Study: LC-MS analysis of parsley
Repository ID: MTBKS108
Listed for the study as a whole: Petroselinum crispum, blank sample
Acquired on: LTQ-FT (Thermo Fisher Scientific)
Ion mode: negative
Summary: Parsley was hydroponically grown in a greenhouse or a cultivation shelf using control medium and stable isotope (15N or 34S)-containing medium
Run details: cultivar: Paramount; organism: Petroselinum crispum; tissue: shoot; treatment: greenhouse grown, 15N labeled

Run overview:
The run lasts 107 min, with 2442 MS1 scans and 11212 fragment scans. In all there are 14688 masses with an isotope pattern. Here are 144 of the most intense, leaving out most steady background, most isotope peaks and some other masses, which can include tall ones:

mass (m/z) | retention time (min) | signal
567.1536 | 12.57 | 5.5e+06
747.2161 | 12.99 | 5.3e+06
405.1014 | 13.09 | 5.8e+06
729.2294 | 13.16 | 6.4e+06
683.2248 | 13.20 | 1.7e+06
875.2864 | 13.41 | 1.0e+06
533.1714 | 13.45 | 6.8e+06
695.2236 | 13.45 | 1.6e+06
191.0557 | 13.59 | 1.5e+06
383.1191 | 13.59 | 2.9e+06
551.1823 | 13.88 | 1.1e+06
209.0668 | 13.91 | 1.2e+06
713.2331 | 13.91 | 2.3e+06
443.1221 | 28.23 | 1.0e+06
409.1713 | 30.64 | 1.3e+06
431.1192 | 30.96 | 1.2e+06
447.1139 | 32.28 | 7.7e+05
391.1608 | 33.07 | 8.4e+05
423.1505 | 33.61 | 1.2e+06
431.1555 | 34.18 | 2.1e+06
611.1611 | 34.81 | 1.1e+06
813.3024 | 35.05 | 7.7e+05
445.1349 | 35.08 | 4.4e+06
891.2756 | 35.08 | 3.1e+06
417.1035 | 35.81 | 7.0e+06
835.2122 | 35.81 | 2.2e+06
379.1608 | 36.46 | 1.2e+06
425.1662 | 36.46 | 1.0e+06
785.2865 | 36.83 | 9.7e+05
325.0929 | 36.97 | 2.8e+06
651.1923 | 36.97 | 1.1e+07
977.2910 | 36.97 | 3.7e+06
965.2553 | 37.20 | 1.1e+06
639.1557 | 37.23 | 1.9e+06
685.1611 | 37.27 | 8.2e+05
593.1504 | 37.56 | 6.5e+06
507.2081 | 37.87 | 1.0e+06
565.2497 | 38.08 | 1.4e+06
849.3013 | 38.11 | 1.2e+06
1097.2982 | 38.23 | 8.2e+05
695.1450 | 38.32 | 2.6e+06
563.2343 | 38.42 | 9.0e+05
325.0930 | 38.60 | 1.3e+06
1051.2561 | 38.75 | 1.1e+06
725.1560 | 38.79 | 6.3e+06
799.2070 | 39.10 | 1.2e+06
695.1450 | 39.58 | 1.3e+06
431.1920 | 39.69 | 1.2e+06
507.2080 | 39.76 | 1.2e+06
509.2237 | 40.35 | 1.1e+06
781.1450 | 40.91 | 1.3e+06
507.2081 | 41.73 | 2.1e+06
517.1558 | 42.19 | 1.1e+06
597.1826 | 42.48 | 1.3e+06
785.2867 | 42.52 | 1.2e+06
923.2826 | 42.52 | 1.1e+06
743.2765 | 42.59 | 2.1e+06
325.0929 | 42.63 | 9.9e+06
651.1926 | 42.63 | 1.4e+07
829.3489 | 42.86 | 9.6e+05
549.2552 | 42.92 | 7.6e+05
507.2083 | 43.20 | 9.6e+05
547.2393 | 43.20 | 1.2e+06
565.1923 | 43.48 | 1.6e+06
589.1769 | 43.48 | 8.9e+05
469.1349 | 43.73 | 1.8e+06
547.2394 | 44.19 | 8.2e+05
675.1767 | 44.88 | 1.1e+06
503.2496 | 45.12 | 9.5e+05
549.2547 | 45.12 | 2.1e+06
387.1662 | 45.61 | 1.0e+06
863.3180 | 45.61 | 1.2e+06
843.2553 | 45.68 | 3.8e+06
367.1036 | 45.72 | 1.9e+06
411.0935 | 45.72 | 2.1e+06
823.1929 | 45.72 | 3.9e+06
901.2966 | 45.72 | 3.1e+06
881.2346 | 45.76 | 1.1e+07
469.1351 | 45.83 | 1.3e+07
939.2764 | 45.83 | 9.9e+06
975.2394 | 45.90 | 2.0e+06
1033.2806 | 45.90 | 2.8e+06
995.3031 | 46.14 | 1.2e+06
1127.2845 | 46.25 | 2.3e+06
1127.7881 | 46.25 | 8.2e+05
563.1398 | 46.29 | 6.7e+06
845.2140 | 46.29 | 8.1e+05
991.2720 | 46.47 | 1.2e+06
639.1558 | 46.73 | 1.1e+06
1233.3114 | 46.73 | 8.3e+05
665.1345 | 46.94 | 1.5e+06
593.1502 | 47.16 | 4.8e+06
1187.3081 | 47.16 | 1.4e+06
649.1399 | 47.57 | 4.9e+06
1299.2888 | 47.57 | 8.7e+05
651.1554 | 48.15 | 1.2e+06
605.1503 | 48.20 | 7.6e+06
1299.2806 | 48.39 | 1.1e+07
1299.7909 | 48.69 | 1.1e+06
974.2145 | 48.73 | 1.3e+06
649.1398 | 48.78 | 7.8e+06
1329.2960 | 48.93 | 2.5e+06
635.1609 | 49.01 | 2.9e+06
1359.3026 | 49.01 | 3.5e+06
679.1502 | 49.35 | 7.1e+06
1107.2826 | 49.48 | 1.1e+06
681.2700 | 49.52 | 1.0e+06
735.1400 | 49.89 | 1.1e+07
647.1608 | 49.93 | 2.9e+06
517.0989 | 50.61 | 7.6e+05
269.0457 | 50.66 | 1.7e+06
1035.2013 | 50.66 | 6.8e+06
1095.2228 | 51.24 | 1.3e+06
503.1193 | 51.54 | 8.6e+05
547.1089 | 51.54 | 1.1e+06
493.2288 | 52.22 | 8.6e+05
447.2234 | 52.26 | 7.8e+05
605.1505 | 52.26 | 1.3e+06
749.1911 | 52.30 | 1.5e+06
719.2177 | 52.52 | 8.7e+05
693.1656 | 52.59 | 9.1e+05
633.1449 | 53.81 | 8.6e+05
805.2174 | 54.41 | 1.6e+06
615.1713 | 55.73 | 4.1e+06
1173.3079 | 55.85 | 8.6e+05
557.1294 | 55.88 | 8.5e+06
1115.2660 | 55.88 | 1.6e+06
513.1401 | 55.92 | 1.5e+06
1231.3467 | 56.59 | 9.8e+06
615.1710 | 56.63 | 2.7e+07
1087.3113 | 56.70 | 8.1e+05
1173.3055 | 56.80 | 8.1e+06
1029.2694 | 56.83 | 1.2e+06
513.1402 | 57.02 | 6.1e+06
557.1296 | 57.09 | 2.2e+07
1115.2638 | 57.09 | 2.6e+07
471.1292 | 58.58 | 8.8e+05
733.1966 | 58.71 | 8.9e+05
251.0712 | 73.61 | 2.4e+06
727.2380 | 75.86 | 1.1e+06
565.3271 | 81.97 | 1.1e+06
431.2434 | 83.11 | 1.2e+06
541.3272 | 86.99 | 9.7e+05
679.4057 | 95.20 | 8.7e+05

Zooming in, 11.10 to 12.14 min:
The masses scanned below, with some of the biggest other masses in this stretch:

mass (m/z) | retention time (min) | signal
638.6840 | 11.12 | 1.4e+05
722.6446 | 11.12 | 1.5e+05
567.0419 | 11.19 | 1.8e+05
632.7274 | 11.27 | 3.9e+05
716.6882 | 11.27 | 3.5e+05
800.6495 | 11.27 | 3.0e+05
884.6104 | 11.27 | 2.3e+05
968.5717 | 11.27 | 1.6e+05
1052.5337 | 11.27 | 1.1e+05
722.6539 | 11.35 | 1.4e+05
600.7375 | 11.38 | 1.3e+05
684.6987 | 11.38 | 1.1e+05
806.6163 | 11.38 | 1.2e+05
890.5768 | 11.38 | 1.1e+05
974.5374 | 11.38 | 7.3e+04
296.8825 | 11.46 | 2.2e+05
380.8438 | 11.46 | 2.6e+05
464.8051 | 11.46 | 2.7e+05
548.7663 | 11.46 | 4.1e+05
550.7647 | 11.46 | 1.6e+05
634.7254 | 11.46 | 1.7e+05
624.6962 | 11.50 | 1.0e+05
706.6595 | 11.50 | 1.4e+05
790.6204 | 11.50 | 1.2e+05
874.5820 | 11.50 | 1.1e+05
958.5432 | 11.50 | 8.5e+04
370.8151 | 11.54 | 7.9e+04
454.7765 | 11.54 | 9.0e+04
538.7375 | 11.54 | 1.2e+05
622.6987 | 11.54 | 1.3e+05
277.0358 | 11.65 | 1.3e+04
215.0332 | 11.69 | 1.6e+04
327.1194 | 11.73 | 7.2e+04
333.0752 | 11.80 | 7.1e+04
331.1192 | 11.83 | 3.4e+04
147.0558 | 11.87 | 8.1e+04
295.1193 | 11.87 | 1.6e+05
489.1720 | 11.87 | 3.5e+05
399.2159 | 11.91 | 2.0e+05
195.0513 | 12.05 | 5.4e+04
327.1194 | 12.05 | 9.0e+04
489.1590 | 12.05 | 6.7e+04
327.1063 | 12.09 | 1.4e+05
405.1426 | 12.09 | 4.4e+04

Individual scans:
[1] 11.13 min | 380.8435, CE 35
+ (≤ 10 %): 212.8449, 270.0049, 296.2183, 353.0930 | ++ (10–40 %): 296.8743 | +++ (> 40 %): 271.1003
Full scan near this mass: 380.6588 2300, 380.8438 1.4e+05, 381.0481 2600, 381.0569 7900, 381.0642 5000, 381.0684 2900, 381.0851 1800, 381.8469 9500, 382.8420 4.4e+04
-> Likely inorganic or metal-containing ion. A better scan would help confirm this.

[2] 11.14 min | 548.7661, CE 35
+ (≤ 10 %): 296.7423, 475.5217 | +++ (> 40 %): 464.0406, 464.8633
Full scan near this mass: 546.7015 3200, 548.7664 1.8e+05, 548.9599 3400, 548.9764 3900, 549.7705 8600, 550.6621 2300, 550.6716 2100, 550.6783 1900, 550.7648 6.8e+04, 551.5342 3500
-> Likely inorganic or metal-containing ion.

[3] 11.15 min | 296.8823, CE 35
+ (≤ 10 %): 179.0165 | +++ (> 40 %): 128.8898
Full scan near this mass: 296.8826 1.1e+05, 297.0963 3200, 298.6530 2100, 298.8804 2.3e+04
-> Likely inorganic or metal-containing ion. A better scan would help confirm this.

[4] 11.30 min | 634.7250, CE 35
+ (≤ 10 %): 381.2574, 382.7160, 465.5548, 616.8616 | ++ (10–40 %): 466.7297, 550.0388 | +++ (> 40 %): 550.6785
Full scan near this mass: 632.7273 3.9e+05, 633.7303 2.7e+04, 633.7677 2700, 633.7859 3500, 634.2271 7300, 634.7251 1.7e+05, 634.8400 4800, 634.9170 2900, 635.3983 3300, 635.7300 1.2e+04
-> Likely inorganic or metal-containing ion.

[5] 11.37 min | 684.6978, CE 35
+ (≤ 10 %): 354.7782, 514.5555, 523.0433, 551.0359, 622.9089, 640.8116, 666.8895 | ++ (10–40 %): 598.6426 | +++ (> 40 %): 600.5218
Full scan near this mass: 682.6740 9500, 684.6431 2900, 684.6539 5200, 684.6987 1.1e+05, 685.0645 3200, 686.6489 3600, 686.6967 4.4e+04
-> Likely inorganic or metal-containing ion.

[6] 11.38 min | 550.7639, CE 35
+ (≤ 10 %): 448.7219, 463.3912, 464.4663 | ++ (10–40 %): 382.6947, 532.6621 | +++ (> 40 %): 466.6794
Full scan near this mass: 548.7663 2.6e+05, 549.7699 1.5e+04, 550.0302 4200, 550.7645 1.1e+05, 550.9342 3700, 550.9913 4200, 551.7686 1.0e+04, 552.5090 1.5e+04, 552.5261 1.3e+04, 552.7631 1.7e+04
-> Likely inorganic or metal-containing ion.

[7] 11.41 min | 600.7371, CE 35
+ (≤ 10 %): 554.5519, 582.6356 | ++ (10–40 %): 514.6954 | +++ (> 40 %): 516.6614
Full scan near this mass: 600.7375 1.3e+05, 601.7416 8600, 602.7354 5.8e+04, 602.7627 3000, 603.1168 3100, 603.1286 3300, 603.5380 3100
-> Likely inorganic or metal-containing ion.

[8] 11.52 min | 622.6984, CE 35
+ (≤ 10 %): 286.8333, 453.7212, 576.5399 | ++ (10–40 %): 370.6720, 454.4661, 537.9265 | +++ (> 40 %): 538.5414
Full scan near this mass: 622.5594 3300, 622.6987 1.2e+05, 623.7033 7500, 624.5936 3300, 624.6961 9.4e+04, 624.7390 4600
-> Likely inorganic or metal-containing ion.

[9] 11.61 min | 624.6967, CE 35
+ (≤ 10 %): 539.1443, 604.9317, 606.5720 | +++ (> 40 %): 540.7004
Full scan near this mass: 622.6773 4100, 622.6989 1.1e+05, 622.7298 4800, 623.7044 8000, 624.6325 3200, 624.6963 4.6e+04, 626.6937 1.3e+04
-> Likely inorganic or metal-containing ion.

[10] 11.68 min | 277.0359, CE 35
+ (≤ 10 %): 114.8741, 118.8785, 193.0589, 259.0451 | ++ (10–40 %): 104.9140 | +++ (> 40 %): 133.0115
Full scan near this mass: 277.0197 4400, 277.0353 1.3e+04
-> Ion formula probably C14H13O2S2-.
Peak formulas, by exact mass:
  133.0115: C8H5S-

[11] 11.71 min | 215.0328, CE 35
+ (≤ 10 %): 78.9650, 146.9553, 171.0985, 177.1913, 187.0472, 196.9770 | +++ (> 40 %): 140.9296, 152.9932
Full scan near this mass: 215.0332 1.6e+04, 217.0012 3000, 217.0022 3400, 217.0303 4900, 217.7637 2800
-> Ion formula probably C5H12O7P-. A better scan would help confirm this. Much of the strong signal is not assigned to this ion.

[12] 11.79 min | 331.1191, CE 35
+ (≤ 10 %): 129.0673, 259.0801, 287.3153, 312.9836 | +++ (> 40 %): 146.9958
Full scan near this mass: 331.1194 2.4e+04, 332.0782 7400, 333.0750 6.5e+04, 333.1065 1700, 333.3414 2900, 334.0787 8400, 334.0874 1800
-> Tentative formulas, best first: C10H25N2O6P2- 0.11.

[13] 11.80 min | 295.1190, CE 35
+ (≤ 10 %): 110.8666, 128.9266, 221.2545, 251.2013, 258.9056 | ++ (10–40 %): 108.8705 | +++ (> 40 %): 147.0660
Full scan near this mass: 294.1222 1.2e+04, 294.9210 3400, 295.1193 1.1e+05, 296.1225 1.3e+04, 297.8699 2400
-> Ion formula probably C15H19O6-.
Peak formulas, by exact mass:
  147.0660: C6H11O4-

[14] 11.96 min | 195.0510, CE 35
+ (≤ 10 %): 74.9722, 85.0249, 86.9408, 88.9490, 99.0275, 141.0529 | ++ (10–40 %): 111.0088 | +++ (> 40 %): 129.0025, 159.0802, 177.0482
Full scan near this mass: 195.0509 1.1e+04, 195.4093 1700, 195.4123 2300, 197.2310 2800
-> Ion formula probably C6H11O7-. Much of the strong signal is not assigned to this ion.

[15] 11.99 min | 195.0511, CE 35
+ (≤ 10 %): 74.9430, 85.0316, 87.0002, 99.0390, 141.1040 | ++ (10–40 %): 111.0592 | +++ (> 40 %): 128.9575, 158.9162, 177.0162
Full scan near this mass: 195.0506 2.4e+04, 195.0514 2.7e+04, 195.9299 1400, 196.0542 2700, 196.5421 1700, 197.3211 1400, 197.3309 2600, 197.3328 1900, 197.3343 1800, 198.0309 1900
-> Ion formula probably C6H11O7-. A better scan would help confirm this. Much of the strong signal is not assigned to this ion.

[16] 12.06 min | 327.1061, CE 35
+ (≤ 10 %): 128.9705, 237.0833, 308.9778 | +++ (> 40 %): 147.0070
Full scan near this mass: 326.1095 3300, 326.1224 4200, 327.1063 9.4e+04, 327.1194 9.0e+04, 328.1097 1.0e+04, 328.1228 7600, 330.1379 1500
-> Not annotated. The spectrum may be mixed.

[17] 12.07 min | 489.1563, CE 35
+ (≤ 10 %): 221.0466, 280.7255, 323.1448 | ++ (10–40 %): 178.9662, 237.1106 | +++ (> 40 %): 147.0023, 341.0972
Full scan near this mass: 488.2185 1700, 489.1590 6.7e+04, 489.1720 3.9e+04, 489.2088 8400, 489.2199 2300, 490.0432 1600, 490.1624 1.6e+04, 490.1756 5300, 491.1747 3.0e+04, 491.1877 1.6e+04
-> Not annotated.

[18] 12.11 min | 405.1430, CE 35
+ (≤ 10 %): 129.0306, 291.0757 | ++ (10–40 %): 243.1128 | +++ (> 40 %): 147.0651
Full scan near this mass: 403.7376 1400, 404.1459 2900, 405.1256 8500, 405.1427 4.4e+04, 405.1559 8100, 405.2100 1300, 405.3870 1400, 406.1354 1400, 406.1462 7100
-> No annotation.

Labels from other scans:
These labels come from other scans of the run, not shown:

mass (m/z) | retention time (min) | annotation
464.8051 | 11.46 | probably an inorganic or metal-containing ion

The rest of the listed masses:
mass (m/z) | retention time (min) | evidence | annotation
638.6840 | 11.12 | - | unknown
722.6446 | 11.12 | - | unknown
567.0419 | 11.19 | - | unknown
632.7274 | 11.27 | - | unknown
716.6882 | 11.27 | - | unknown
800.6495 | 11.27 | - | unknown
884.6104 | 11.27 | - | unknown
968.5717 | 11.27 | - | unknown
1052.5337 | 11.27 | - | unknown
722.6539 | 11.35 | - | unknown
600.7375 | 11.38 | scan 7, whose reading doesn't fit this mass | unknown
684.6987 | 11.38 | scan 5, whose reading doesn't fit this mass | unknown
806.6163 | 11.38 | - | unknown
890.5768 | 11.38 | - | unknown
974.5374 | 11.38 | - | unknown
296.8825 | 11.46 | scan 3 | probably an inorganic or metal-containing ion
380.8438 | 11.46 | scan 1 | probably an inorganic or metal-containing ion
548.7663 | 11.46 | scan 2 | probably an inorganic or metal-containing ion
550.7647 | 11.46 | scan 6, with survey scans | probably an isotope peak of 548.7663
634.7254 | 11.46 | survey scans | probably an isotope peak of 632.7274
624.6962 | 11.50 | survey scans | probably an isotope peak of 622.6987
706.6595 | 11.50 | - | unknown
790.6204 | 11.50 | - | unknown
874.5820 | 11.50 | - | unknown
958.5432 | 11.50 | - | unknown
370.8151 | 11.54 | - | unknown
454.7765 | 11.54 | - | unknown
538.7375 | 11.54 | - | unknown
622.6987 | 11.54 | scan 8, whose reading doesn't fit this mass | unknown
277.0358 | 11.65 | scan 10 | tentatively C14H13O2S2-
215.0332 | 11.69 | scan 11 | tentatively C5H12O7P- (the spectrum may be mixed)
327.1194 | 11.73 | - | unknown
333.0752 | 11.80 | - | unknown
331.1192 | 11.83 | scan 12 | unknown
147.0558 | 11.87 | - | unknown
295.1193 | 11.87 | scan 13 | tentatively C15H19O6-
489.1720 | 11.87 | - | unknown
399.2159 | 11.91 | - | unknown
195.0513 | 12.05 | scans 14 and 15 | tentatively C6H11O7- (the spectrum may be mixed)
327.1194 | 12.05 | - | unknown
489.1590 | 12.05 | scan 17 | unknown
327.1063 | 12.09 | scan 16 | unknown
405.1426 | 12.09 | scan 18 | unknown